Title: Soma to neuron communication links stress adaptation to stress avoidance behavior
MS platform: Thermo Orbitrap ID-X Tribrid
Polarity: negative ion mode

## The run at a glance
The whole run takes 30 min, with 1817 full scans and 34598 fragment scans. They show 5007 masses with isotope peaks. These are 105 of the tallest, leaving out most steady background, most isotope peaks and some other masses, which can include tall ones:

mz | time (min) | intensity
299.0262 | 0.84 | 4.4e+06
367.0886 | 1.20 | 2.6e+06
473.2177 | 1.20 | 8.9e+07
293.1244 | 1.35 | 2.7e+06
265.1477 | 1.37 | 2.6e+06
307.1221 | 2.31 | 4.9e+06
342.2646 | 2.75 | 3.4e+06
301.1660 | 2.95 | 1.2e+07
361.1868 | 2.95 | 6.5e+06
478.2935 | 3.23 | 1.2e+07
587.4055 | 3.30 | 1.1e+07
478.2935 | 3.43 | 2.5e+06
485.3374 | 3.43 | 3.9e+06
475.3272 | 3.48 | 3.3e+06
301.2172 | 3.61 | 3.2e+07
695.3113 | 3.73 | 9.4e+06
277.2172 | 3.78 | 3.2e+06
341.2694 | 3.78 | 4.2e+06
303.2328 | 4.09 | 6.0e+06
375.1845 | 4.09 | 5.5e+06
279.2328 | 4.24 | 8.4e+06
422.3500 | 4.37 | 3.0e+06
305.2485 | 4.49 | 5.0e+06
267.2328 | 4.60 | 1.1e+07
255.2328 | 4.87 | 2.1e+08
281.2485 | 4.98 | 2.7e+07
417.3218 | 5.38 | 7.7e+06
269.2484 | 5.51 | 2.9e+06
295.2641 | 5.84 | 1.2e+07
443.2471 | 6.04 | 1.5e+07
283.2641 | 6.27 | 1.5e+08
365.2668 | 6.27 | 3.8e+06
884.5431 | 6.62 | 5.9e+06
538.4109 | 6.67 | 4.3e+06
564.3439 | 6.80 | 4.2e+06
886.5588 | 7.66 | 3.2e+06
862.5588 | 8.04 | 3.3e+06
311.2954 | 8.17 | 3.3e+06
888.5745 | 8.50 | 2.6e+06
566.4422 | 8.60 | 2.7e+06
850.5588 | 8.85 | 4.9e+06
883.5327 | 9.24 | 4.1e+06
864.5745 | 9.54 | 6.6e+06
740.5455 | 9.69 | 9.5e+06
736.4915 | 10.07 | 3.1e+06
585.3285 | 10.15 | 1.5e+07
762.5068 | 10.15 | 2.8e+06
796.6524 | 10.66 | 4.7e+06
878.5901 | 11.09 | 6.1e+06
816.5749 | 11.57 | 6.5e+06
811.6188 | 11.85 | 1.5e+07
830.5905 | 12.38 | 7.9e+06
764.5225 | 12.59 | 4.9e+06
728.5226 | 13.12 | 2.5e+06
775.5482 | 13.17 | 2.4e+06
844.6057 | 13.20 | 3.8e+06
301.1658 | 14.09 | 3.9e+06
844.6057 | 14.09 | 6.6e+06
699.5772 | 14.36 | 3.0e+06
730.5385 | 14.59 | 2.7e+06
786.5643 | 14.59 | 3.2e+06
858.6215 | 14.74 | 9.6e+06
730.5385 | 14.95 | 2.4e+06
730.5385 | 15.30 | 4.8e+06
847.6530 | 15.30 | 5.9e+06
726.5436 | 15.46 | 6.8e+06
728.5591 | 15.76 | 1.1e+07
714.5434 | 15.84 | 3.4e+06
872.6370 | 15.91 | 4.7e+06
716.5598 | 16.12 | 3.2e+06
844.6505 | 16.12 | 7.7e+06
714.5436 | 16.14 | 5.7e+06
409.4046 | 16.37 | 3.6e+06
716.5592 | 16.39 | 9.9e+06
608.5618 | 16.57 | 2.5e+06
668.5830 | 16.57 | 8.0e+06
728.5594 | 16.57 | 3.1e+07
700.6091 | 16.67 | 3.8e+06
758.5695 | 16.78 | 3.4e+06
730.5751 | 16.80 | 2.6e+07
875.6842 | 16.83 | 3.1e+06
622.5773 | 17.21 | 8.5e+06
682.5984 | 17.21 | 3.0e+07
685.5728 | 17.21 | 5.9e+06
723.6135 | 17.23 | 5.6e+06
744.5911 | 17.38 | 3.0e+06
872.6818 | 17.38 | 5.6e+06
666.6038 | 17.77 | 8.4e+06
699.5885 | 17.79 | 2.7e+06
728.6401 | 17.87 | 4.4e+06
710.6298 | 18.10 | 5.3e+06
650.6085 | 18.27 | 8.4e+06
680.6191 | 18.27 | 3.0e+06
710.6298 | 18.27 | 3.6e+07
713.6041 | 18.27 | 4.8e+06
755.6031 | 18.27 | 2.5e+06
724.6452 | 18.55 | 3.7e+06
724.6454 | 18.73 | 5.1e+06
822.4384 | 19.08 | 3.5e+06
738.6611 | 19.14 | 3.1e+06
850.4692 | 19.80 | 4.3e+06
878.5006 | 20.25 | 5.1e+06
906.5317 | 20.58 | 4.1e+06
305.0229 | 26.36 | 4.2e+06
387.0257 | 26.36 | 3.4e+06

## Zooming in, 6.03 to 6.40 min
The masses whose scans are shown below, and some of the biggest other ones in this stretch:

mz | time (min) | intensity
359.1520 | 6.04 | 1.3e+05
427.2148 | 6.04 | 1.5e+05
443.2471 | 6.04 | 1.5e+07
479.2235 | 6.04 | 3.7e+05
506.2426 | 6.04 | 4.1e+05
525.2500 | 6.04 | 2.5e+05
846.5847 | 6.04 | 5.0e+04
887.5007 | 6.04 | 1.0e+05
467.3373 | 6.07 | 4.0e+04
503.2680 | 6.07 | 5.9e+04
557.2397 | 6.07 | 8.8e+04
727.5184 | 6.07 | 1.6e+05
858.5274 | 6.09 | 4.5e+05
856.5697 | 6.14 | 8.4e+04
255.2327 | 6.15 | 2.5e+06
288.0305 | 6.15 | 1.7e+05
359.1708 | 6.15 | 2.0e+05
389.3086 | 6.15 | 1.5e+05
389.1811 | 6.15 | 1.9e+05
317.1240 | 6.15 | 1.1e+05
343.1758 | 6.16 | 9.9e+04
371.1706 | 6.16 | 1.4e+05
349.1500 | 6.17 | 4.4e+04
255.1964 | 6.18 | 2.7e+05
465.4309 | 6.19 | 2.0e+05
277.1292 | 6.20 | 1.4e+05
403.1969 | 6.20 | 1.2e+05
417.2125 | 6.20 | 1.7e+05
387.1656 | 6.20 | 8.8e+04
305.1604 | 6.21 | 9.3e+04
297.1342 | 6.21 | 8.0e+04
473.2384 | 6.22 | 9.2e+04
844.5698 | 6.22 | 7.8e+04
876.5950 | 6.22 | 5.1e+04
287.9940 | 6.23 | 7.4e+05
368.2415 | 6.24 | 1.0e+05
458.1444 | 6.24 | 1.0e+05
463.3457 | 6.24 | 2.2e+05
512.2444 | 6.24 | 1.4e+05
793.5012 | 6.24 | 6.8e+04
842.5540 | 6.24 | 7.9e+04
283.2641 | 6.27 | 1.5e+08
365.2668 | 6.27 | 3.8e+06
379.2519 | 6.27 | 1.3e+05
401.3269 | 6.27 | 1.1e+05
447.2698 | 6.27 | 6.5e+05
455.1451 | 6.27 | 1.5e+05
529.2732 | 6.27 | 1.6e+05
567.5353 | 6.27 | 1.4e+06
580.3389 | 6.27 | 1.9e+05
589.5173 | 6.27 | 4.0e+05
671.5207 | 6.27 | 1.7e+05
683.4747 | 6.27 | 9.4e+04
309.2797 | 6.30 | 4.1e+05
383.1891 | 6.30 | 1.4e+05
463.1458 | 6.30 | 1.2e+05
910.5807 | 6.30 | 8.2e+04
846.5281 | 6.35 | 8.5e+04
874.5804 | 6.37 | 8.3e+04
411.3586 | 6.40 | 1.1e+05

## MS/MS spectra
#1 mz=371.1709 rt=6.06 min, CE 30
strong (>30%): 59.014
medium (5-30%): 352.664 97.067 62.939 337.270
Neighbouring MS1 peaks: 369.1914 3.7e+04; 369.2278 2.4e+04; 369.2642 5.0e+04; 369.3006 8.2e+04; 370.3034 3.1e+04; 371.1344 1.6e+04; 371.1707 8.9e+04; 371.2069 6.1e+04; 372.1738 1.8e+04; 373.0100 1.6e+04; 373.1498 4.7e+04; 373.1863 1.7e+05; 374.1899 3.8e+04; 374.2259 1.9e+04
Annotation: Ion formula probably C18H27O8-.
Fragment ions:
  97.067 C6H9O-
  59.014 C2H3O2-

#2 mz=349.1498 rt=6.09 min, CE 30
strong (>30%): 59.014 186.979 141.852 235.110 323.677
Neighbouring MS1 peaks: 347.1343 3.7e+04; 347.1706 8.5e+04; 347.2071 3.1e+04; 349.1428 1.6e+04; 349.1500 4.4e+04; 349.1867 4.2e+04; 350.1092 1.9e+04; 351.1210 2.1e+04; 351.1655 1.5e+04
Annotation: Ion formula C15H25O9-; adduct and structure open. This ion alone may not settle the call. Much of the strong signal is not assigned to this ion. The spectrum may be mixed.

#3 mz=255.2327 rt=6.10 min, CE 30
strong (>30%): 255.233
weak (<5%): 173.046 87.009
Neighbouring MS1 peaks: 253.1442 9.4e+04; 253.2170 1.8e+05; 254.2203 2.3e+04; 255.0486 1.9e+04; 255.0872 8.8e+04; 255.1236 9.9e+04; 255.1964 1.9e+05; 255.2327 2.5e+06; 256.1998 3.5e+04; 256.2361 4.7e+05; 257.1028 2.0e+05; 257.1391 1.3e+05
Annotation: Ion formula C16H31O2-; adduct and structure open. This scan alone may not settle the call.

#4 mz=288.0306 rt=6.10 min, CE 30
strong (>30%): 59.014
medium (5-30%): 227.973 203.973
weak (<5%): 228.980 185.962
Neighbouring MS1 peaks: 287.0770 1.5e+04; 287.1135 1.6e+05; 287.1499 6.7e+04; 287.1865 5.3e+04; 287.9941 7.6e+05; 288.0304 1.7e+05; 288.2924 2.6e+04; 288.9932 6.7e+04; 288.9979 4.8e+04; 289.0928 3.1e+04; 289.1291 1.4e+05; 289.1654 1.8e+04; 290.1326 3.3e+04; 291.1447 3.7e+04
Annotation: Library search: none. Candidate ion formulas, none certain: C11H12Cl2N3O2-, score 0.77. Top candidate: [M-H]- of C11H13Cl2N3O2. If C11H12Cl2N3O2-: assigned ions: 227.973 C8H4Cl2N3O-, 203.973 C6H4Cl2N3O-, 185.962 C6H2Cl2N3-, 59.014 C2H3O2-. The spectrum may be mixed.

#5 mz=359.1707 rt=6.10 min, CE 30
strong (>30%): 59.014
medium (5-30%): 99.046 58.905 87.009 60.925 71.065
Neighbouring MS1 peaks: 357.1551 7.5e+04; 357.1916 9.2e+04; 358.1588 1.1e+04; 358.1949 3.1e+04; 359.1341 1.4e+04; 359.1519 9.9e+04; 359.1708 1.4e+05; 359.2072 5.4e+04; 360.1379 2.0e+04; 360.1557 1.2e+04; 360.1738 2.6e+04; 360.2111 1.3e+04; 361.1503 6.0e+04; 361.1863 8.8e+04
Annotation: Ion formula C17H27O8-; adduct and structure open. This scan alone may not settle the call. The spectrum may be mixed.
Fragment ions:
  87.009 C3H3O3-
  59.014 C2H3O2-

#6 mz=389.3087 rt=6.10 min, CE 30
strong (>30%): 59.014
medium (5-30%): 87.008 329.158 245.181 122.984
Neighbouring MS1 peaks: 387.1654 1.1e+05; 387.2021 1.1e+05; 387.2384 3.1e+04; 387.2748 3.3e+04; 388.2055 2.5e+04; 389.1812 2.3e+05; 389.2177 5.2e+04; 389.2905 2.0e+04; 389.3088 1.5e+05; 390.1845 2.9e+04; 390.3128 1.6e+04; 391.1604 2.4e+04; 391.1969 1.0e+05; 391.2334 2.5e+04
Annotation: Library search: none. Candidate ion formulas, none certain: C22H45O3S-, score 0.26. The spectrum may be mixed.

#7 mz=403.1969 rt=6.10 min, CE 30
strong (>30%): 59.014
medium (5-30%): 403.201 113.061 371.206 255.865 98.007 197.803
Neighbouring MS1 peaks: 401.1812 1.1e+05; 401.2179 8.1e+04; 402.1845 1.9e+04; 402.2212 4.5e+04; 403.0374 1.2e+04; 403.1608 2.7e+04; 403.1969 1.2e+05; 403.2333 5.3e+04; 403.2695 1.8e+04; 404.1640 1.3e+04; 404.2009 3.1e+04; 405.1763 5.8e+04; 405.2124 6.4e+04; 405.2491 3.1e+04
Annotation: Ion formula C19H31O9-; adduct and structure open. This scan alone may not settle the call.
Fragment ions:
  403.201 C19H31O9- (precursor)
  113.061 C6H9O2-
  59.014 C2H3O2-

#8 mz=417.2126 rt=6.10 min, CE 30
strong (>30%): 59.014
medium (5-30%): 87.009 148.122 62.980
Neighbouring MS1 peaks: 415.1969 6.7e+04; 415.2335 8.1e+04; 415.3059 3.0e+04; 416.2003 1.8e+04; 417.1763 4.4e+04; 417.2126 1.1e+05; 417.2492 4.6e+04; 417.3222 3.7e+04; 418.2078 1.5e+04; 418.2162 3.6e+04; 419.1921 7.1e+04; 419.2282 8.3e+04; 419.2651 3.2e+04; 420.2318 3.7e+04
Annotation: Ion formula C20H33O9-; adduct and structure open. This scan alone may not settle the call. The spectrum may be mixed.
Fragment ions:
  87.009 C3H3O3-
  59.014 C2H3O2-

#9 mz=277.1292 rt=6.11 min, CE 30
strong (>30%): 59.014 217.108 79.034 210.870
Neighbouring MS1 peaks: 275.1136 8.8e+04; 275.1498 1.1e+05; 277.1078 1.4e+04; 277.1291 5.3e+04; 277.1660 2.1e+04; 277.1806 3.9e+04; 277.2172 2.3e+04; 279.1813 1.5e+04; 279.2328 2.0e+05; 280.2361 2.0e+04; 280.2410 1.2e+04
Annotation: Ion formula probably C12H21O7-. The spectrum may be mixed.
Fragment ions:
  217.108 C10H17O5-
  59.014 C2H3O2-

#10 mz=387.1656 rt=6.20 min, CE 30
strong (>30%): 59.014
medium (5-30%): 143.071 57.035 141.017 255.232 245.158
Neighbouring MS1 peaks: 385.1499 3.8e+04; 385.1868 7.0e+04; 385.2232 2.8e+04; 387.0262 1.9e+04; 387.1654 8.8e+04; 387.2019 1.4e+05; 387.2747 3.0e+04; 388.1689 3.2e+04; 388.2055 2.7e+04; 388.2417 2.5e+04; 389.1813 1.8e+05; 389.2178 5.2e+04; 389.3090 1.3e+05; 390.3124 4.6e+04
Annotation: Ion formula probably C18H27O9-. The spectrum may be mixed.
Fragment ions:
  143.071 C7H11O3-
  59.014 C2H3O2-
  57.035 C3H5O-

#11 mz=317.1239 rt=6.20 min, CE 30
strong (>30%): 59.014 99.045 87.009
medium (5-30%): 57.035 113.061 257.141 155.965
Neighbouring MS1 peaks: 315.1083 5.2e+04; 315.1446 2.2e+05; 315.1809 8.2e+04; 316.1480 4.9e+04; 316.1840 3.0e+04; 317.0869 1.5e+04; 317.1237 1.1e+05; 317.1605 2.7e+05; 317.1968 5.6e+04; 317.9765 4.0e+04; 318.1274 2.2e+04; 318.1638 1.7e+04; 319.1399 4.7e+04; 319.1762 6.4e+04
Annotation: Ion formula probably C14H21O8-. The spectrum may be mixed.
Fragment ions:
  113.061 C6H9O2-
  99.045 C5H7O2-
  87.009 C3H3O3-
  59.014 C2H3O2-
  57.035 C3H5O-

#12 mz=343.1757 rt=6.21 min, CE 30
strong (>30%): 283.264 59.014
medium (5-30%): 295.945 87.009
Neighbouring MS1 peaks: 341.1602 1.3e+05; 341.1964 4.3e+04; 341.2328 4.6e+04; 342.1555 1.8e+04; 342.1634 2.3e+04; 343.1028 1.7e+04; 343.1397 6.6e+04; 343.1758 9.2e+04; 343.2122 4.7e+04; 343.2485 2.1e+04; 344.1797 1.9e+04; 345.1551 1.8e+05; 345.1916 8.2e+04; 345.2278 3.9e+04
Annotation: Ion formula probably C17H27O7-. This scan alone may not settle the call. Much of the strong signal is not assigned to this ion. The spectrum may be mixed.

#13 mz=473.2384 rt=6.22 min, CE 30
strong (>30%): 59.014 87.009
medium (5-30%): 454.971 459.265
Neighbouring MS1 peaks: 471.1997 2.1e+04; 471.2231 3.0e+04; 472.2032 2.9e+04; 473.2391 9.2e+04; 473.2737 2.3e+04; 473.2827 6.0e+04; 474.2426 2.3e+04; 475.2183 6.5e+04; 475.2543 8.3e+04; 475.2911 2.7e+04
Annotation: Ion formula probably C23H37O10-.
Fragment ions:
  87.009 C3H3O3-
  59.014 C2H3O2-

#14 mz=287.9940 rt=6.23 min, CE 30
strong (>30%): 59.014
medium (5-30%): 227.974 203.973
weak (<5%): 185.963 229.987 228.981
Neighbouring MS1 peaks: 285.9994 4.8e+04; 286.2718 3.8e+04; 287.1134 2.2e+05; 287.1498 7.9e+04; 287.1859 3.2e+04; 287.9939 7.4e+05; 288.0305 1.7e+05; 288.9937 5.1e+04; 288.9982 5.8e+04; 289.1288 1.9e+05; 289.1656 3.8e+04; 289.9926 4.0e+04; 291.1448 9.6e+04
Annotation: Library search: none. No confident formula. Neutral losses: C2H4O2 to 227.974.

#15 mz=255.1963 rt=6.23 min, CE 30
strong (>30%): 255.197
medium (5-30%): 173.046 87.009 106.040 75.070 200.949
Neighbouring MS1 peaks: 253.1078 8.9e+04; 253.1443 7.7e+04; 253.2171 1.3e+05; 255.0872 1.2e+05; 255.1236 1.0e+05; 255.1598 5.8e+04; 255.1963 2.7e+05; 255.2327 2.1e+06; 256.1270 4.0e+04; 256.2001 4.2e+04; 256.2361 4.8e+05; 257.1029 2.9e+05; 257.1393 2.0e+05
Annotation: Ion formula probably C15H27O3-. The spectrum may be mixed.

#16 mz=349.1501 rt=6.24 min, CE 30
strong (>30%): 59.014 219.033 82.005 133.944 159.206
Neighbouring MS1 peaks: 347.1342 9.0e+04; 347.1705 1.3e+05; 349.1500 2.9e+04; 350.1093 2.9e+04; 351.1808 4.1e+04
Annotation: Ion formula probably C15H25O9-. This scan alone may not settle the call.
Fragment ions:
  82.005 C4H2O2-•
  59.014 C2H3O2-

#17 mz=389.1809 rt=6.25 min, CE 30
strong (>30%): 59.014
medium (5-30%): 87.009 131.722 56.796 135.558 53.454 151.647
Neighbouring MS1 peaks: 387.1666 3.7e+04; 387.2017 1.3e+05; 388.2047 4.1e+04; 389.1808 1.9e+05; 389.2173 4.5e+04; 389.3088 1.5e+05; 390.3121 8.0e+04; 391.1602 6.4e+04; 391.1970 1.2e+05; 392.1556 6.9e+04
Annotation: Ion formula probably C18H29O9-.
Fragment ions:
  87.009 C3H3O3-
  59.014 C2H3O2-

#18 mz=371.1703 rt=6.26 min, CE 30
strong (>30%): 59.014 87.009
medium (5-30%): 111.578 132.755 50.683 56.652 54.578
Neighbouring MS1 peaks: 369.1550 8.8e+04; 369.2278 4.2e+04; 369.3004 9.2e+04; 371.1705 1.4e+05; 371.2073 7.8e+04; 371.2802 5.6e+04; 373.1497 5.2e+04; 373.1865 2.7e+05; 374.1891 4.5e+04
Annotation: Ion formula C18H27O8-; adduct and structure open.
Fragment ions:
  87.009 C3H3O3-
  59.014 C2H3O2-

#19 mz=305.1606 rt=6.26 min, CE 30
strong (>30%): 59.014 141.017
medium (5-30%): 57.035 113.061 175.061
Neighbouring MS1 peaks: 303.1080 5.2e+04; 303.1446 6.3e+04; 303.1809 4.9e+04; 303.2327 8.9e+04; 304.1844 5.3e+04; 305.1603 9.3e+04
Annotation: Ion formula probably C14H25O7-. This scan alone may not settle the call.
Fragment ions:
  175.061 C7H11O5-
  113.061 C6H9O2-
  59.014 C2H3O2-
  57.035 C3H5O-

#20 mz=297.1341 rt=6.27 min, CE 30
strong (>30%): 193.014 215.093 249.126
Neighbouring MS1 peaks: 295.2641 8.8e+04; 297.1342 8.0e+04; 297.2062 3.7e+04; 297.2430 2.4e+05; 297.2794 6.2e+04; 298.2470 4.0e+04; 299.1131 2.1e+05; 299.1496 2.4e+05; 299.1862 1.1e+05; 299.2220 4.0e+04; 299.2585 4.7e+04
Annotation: Ion formula probably C15H21O6-. This scan alone may not settle the call. The spectrum may be mixed.

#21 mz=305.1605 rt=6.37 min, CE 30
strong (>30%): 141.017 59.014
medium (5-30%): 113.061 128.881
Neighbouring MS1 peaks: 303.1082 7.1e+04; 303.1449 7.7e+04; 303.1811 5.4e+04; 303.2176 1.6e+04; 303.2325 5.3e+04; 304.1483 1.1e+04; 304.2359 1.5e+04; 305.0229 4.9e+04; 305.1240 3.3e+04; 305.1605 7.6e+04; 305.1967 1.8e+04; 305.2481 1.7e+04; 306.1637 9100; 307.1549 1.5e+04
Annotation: Ion formula probably C14H25O7-. This scan alone may not settle the call. The spectrum may be mixed.

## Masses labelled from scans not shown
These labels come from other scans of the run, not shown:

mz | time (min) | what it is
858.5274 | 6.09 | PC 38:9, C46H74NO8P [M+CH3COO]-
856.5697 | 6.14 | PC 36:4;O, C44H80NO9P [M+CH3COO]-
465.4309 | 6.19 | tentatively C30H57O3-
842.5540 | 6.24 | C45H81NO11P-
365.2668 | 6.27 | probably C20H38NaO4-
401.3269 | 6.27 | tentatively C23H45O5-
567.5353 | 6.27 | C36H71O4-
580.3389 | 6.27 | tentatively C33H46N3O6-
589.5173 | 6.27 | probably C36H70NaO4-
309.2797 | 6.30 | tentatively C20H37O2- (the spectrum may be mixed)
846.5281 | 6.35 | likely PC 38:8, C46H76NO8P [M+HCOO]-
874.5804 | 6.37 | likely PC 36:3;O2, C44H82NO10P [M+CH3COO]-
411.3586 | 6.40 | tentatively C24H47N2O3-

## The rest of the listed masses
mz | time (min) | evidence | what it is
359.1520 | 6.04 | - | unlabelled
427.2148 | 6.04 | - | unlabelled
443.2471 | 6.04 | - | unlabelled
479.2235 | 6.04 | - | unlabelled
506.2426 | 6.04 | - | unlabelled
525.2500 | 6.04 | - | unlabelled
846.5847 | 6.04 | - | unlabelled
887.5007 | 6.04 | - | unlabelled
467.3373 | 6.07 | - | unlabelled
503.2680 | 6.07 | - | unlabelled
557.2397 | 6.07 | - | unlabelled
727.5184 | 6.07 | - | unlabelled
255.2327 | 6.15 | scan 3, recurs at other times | probably C16H31O2- (perhaps background, or a peak's tail)
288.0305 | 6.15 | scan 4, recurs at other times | unlabelled (perhaps background, or a peak's tail)
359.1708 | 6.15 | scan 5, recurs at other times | probably C17H27O8- (the spectrum may be mixed) (perhaps background, or a peak's tail)
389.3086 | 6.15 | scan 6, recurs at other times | unlabelled (perhaps background, or a peak's tail)
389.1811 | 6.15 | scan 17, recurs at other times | tentatively C18H29O9- (perhaps background, or a peak's tail)
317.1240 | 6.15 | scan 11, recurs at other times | tentatively C14H21O8- (the spectrum may be mixed) (perhaps background, or a peak's tail)
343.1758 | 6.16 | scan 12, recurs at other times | tentatively C17H27O7- (the spectrum may be mixed) (perhaps background, or a peak's tail)
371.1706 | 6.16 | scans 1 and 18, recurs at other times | tentatively C18H27O8- (perhaps background, or a peak's tail)
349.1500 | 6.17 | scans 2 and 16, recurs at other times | probably C15H25O9- (the spectrum may be mixed) (perhaps background, or a peak's tail)
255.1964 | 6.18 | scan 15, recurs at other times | tentatively C15H27O3- (the spectrum may be mixed) (perhaps background, or a peak's tail)
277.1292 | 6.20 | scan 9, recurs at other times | tentatively C12H21O7- (the spectrum may be mixed) (perhaps background, or a peak's tail)
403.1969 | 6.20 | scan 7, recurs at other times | probably C19H31O9- (perhaps background, or a peak's tail)
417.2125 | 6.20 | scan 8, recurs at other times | probably C20H33O9- (the spectrum may be mixed) (perhaps background, or a peak's tail)
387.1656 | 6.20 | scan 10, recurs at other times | tentatively C18H27O9- (the spectrum may be mixed) (perhaps background, or a peak's tail)
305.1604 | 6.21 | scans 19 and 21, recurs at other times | tentatively C14H25O7- (perhaps background, or a peak's tail)
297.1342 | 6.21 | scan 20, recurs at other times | tentatively C15H21O6- (the spectrum may be mixed) (perhaps background, or a peak's tail)
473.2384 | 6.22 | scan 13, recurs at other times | tentatively C23H37O10- (perhaps background, or a peak's tail)
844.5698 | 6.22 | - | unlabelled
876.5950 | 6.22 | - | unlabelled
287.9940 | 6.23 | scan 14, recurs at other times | unlabelled (perhaps background, or a peak's tail)
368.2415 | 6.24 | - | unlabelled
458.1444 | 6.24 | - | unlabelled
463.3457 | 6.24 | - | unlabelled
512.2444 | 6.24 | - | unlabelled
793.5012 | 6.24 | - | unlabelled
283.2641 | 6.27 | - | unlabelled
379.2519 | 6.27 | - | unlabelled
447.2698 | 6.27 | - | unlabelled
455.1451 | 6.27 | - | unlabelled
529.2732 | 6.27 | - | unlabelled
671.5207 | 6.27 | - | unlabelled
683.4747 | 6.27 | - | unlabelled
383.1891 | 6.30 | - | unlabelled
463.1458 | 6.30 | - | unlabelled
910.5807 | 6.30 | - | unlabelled